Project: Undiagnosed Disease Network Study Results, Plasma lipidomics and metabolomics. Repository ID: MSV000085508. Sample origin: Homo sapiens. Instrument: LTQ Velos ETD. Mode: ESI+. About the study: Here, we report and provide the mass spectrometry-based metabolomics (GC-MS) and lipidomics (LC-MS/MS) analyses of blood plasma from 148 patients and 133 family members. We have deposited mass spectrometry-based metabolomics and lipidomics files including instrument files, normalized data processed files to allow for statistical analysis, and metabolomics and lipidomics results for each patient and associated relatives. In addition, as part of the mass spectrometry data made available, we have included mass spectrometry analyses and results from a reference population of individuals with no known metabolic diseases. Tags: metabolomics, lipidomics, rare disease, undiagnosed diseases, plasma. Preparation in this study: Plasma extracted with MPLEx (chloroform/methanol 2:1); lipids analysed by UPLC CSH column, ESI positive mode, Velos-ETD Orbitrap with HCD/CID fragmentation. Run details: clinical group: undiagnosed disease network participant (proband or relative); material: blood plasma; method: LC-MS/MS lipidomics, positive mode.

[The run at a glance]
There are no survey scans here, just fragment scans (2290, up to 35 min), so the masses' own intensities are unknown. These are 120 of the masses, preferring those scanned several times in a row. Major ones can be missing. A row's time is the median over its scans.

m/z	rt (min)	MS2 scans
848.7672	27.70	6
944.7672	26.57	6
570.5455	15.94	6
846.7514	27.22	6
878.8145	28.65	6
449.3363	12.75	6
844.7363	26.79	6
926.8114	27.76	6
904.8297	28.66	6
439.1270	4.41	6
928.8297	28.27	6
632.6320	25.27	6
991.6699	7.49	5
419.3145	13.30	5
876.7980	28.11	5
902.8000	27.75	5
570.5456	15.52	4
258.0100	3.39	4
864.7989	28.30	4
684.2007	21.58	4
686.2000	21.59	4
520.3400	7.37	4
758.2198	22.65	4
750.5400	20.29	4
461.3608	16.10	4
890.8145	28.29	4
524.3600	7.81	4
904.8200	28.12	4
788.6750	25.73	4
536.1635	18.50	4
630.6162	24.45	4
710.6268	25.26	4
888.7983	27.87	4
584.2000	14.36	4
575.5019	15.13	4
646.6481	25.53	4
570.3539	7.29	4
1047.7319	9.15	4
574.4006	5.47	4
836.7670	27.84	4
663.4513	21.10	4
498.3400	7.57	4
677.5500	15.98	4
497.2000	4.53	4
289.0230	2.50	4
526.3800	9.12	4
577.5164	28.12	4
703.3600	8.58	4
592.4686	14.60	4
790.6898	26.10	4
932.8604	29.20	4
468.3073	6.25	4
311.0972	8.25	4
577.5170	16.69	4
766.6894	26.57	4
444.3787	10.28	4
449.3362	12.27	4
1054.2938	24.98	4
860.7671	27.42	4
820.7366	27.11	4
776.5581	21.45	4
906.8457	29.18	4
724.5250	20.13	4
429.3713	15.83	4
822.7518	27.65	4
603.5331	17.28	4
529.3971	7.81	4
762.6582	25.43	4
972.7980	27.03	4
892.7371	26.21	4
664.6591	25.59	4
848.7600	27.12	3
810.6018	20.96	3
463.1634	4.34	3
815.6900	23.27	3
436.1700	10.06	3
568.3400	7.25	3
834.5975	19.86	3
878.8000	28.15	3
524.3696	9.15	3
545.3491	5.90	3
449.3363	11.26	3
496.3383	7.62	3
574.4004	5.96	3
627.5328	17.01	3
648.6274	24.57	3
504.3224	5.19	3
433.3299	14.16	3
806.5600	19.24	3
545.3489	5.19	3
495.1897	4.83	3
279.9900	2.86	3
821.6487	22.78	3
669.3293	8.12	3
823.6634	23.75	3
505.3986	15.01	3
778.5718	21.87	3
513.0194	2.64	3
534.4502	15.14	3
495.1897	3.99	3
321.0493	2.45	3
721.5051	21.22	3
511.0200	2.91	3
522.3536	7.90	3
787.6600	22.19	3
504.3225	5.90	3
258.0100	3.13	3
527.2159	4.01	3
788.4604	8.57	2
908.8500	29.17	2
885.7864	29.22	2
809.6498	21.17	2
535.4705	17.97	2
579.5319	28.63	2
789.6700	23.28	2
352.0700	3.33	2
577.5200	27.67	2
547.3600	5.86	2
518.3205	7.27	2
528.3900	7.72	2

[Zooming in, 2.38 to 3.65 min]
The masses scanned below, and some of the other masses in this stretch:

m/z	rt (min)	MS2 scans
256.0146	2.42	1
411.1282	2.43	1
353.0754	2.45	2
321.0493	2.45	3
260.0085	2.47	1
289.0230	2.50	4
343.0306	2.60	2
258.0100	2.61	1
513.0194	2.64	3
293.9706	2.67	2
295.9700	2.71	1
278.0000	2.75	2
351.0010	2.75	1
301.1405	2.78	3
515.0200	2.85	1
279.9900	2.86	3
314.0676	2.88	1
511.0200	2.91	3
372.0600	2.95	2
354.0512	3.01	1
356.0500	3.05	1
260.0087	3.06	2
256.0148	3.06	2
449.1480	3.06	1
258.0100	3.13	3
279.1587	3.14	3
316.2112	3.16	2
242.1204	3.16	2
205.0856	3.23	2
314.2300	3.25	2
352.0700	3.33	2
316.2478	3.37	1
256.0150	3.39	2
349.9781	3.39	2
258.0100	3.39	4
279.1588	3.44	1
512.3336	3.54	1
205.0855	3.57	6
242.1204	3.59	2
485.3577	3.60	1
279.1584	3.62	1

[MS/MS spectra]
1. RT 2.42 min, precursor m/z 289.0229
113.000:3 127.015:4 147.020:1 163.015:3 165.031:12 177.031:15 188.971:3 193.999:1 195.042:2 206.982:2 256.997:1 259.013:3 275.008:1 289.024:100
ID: Likely COP1(=O)OCC2(CO1)COP(=O)(OC)OC2 (C7H14O8P2, [M+H]+). (p = 0.78).
Chance of each structure for C7H14O8P2 [M+H]+:
  COP1(=O)OCC2(CO1)COP(=O)(OC)OC2, p=0.78
  other, p=0.22
Assigned peaks:
  m/z 113.000 CH6O4P+
  m/z 127.015 C2H8O4P+
  m/z 147.020 C5H8O3P+
  m/z 163.015 C5H8O4P+
  m/z 165.031 C5H10O4P+
  m/z 177.031 C6H10O4P+
  m/z 188.971 C2H7O6P2+
  m/z 195.042 C6H12O5P+ loss of CH3O3P
  m/z 206.982 C2H9O7P2+ loss of C5H6O
  m/z 259.013 C6H13O7P2+ loss of CH2O
  m/z 275.008 C6H13O8P2+ loss of CH2
  m/z 289.024 C7H15O8P2+ (precursor)

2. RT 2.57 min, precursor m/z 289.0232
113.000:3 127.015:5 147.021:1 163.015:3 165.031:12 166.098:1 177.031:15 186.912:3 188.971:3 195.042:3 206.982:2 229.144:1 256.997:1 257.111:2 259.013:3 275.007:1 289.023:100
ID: Likely COP1(=O)OCC2(CO1)COP(=O)(OC)OC2 (C7H14O8P2, [M+H]+). (p = 0.77).
Chance of each structure for C7H14O8P2 [M+H]+:
  COP1(=O)OCC2(CO1)COP(=O)(OC)OC2, p=0.77
  other, p=0.23
Assigned peaks:
  m/z 113.000 CH6O4P+
  m/z 127.015 C2H8O4P+
  m/z 147.021 C5H8O3P+
  m/z 163.015 C5H8O4P+
  m/z 165.031 C5H10O4P+
  m/z 177.031 C6H10O4P+
  m/z 188.971 C2H7O6P2+
  m/z 195.042 C6H12O5P+ loss of CH3O3P
  m/z 206.982 C2H9O7P2+ loss of C5H6O
  m/z 259.013 C6H13O7P2+ loss of CH2O
  m/z 275.007 C6H13O8P2+ loss of CH2
  m/z 289.023 C7H15O8P2+ (precursor)

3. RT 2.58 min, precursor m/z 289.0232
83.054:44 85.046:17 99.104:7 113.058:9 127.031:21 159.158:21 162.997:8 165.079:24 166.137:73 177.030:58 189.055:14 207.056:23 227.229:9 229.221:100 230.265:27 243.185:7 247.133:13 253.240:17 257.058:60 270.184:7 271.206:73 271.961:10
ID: Composition C7H15O8P2+; not identified further. A better scan would help confirm this. Much of the strong signal is not assigned to this ion.

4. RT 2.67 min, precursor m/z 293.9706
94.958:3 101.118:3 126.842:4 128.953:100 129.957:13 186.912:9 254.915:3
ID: Reads as inorganic or metal-containing ion. (p = 0.65)

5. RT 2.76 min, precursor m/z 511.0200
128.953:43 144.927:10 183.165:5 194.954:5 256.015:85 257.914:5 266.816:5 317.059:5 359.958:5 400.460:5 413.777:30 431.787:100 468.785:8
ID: Reads as inorganic or metal-containing ion. (p = 0.80)

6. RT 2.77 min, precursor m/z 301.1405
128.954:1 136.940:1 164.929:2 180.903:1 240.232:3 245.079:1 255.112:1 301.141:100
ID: Best ion formula, uncertain: C16H22NaO4+.

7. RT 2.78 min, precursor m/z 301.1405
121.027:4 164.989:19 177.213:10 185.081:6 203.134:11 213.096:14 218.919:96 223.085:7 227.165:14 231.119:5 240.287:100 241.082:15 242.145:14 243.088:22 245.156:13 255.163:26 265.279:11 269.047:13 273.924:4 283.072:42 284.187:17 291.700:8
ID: Best ion formula, uncertain: C16H22NaO4+. A better scan would help confirm this. Much of the strong signal is not assigned to this ion.

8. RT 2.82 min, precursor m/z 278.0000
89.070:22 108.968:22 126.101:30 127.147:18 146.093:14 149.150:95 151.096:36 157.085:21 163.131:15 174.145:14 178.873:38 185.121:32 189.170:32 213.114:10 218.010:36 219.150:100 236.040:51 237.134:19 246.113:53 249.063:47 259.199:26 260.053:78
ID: No formula scored well. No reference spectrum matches.

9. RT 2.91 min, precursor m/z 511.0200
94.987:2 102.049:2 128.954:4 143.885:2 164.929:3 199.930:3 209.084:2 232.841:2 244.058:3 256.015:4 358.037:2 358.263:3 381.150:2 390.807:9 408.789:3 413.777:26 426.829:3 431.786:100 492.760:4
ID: Reads as inorganic or metal-containing ion. (p = 0.65)

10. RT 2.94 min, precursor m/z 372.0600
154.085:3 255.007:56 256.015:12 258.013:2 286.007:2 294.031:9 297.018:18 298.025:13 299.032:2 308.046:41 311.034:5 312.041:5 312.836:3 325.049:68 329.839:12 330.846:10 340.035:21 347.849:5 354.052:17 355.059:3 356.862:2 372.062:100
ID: Formula only (level 4): ion C15H13F3N3O3S+; adduct uncertain.
Assigned peaks:
  m/z 255.007 C10H4F3N3S+•
  m/z 256.015 C10H5F3N3S+
  m/z 294.031 C13H7F3N3S+ loss of C2H6O3
  m/z 297.018 C12H6F3N3OS+•
  m/z 298.025 C12H7F3N3OS+ loss of C3H6O2
  m/z 308.046 C14H9F3N3S+ loss of CH2O2 + H2O
  m/z 312.041 C13H9F3N3OS+ loss of C2H4O2
  m/z 325.049 C14H10F3N3OS+•
  m/z 340.035 C14H9F3N3O2S+ loss of CH4O
  m/z 354.052 C15H11F3N3O2S+ loss of H2O
  m/z 372.062 C15H13F3N3O3S+ (precursor)

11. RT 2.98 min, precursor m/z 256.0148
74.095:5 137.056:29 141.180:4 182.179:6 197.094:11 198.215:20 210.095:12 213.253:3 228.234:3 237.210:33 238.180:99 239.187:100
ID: Best ion formula, uncertain: C9H8Cl2N5+. A better scan would help confirm this. Much of the strong signal is not assigned to this ion.

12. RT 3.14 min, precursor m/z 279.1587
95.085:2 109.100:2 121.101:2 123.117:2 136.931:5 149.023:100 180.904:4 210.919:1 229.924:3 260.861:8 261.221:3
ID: Likely formula C16H22O4 ([M+H]+, ion C16H23O4+). (p = 0.87). Likely class: Benzene and substituted derivatives.
Assigned peaks:
  m/z 149.023 C8H5O3+

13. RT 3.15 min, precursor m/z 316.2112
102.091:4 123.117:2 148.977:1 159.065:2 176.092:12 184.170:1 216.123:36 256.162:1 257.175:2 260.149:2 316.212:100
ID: Likely formula C16H29NO5 ([M+H]+, ion C16H30NO5+). (p = 0.77).
Chance of each structure for C16H29NO5 [M+H]+:
  COC(=O)CCC(=O)OCCN1C(C)(C)CC(O)CC1(C)C, p=0.37
  C=C(CC(=O)OC)OOCCN1C(C)(C)CC(O)CC1(C)C, p=0.17
  other, p=0.46
Assigned peaks:
  m/z 102.091 C5H12NO+
  m/z 123.117 C9H15+
  m/z 159.065 C7H11O4+
  m/z 176.092 C7H14NO4+
  m/z 216.123 C10H18NO4+
  m/z 257.175 C14H25O4+ loss of C2H5NO
  m/z 260.149 C12H22NO5+ loss of C4H8
  m/z 316.212 C16H30NO5+ (precursor)

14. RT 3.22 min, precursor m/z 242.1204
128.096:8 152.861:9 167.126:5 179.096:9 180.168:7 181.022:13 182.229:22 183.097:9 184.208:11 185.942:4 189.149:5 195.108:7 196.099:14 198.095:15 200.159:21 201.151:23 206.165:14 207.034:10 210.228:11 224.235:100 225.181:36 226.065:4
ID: Best ion formula, uncertain: C12H20NO2S+. A better scan would help confirm this. Much of the strong signal is not assigned to this ion.

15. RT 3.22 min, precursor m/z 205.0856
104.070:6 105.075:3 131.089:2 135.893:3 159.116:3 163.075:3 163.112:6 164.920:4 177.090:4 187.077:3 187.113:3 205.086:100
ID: Composition C12H13O3+; not identified further. A better scan would help confirm this.

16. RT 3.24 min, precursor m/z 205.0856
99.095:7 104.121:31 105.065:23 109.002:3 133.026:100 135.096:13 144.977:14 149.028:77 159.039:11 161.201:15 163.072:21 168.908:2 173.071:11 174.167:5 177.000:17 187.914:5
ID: Best ion formula, uncertain: C12H13O3+. A better scan would help confirm this. Much of the strong signal is not assigned to this ion.

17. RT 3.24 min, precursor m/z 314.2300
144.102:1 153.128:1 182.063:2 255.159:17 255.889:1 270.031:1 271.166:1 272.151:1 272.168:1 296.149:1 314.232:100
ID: Best ion formula, uncertain: C17H32NO4+. (p = 0.74).
Assigned peaks:
  m/z 144.102 C7H14NO2+
  m/z 153.128 C10H17O+
  m/z 255.159 C14H23O4+ loss of C3H9N
  m/z 314.232 C17H32NO4+ (precursor)

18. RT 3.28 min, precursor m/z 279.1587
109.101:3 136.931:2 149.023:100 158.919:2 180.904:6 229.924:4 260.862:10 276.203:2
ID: Likely formula C16H22O4 ([M+H]+, ion C16H23O4+). (p = 0.87). Likely class: Benzene and substituted derivatives.
Assigned peaks:
  m/z 149.023 C8H5O3+

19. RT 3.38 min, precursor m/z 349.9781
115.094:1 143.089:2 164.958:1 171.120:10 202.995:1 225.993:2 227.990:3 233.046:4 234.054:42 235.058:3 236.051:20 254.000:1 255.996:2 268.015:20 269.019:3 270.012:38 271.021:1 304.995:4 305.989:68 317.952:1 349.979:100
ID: Precursor loses CO2 to 305.989. No formula scored well. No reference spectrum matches.

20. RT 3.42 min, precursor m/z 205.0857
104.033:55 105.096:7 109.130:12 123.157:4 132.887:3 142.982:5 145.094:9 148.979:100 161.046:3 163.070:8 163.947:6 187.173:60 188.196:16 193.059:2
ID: Best ion formula, uncertain: C12H13O3+. A better scan would help confirm this. Much of the strong signal is not assigned to this ion.

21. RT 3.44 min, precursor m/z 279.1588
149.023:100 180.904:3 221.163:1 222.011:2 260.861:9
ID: Likely formula C16H22O4 ([M+H]+, ion C16H23O4+). (p = 0.87). Likely class: Benzene and substituted derivatives.
Assigned peaks:
  m/z 149.023 C8H5O3+

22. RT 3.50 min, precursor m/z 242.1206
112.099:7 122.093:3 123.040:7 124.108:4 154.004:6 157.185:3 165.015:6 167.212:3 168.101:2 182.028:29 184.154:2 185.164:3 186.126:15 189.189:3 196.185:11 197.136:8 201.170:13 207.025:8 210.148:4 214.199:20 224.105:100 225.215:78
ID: Best ion formula, uncertain: C12H20NO2S+. A better scan would help confirm this. Much of the strong signal is not assigned to this ion.

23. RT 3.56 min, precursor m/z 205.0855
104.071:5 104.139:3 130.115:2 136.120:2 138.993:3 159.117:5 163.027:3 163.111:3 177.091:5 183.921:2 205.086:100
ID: Best ion formula, uncertain: C12H13O3+. A better scan would help confirm this.

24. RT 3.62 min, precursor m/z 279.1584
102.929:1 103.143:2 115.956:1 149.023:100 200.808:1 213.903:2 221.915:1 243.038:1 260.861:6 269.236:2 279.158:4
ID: Likely formula C16H22O4 ([M+H]+, ion C16H23O4+). (p = 0.95). Likely class: Benzene and substituted derivatives.
Chance of each structure for C16H22O4 [M+H]+:
  Diisobutyl phthalate, CC(C)COC(=O)c1ccccc1C(=O)OCC(C)C, p=0.29
  Dibutyl phthalate, CCCCOC(=O)c1ccccc1C(=O)OCCCC, p=0.08
  Octyl hydrogen phthalate, CCCCCCCCOC(=O)c1ccccc1C(=O)O, p=0.07
  MEHP, CCCCC(CC)COC(=O)c1ccccc1C(=O)O, p=0.07
  2-Methyl butyl propyl phthalate, CCCOC(=O)c1ccccc1C(=O)OCC(C)CC, p=0.03
  other, p=0.46
Assigned peaks:
  m/z 149.023 C8H5O3+
  m/z 279.158 C16H23O4+ (precursor)

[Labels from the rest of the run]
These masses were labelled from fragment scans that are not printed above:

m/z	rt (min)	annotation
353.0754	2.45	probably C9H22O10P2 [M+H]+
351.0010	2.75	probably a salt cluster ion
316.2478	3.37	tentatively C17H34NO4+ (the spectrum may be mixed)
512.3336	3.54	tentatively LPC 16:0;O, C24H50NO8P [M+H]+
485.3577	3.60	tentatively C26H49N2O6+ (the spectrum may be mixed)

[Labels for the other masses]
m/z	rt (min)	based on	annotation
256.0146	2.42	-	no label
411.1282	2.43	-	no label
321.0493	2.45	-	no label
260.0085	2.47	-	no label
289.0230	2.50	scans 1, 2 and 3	likely COP1(=O)OCC2(CO1)COP(=O)(OC)OC2, C7H14O8P2 [M+H]+, usually a lab contaminant
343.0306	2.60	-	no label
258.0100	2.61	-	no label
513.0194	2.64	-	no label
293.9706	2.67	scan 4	probably an inorganic or metal-containing ion
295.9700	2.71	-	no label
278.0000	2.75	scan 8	no label
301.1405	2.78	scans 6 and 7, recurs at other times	tentatively C16H22NaO4+ (perhaps background, or a peak's tail)
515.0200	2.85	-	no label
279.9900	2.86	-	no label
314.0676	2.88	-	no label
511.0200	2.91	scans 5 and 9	probably an inorganic or metal-containing ion
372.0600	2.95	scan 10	C15H13F3N3O3S+
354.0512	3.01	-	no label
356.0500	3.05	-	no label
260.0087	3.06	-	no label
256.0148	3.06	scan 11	tentatively C9H8Cl2N5+ (the spectrum may be mixed)
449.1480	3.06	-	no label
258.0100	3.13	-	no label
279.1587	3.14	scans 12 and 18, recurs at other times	probably C16H22O4 [M+H]+ (perhaps background, or a peak's tail)
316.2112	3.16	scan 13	probably C16H29NO5 [M+H]+
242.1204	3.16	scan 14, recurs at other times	tentatively C12H20NO2S+ (the spectrum may be mixed) (perhaps background, or a peak's tail)
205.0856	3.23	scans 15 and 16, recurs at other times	probably C12H13O3+ (perhaps background, or a peak's tail)
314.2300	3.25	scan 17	tentatively C17H32NO4+
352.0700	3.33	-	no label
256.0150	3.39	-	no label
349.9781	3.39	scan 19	no label
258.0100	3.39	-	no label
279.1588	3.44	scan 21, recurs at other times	probably C16H22O4 [M+H]+ (perhaps background, or a peak's tail)
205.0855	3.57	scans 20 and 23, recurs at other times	tentatively C12H13O3+ (the spectrum may be mixed) (perhaps background, or a peak's tail)
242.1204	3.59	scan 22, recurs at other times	tentatively C12H20NO2S+ (the spectrum may be mixed) (perhaps background, or a peak's tail)
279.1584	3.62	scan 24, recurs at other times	probably C16H22O4 [M+H]+ (perhaps background, or a peak's tail)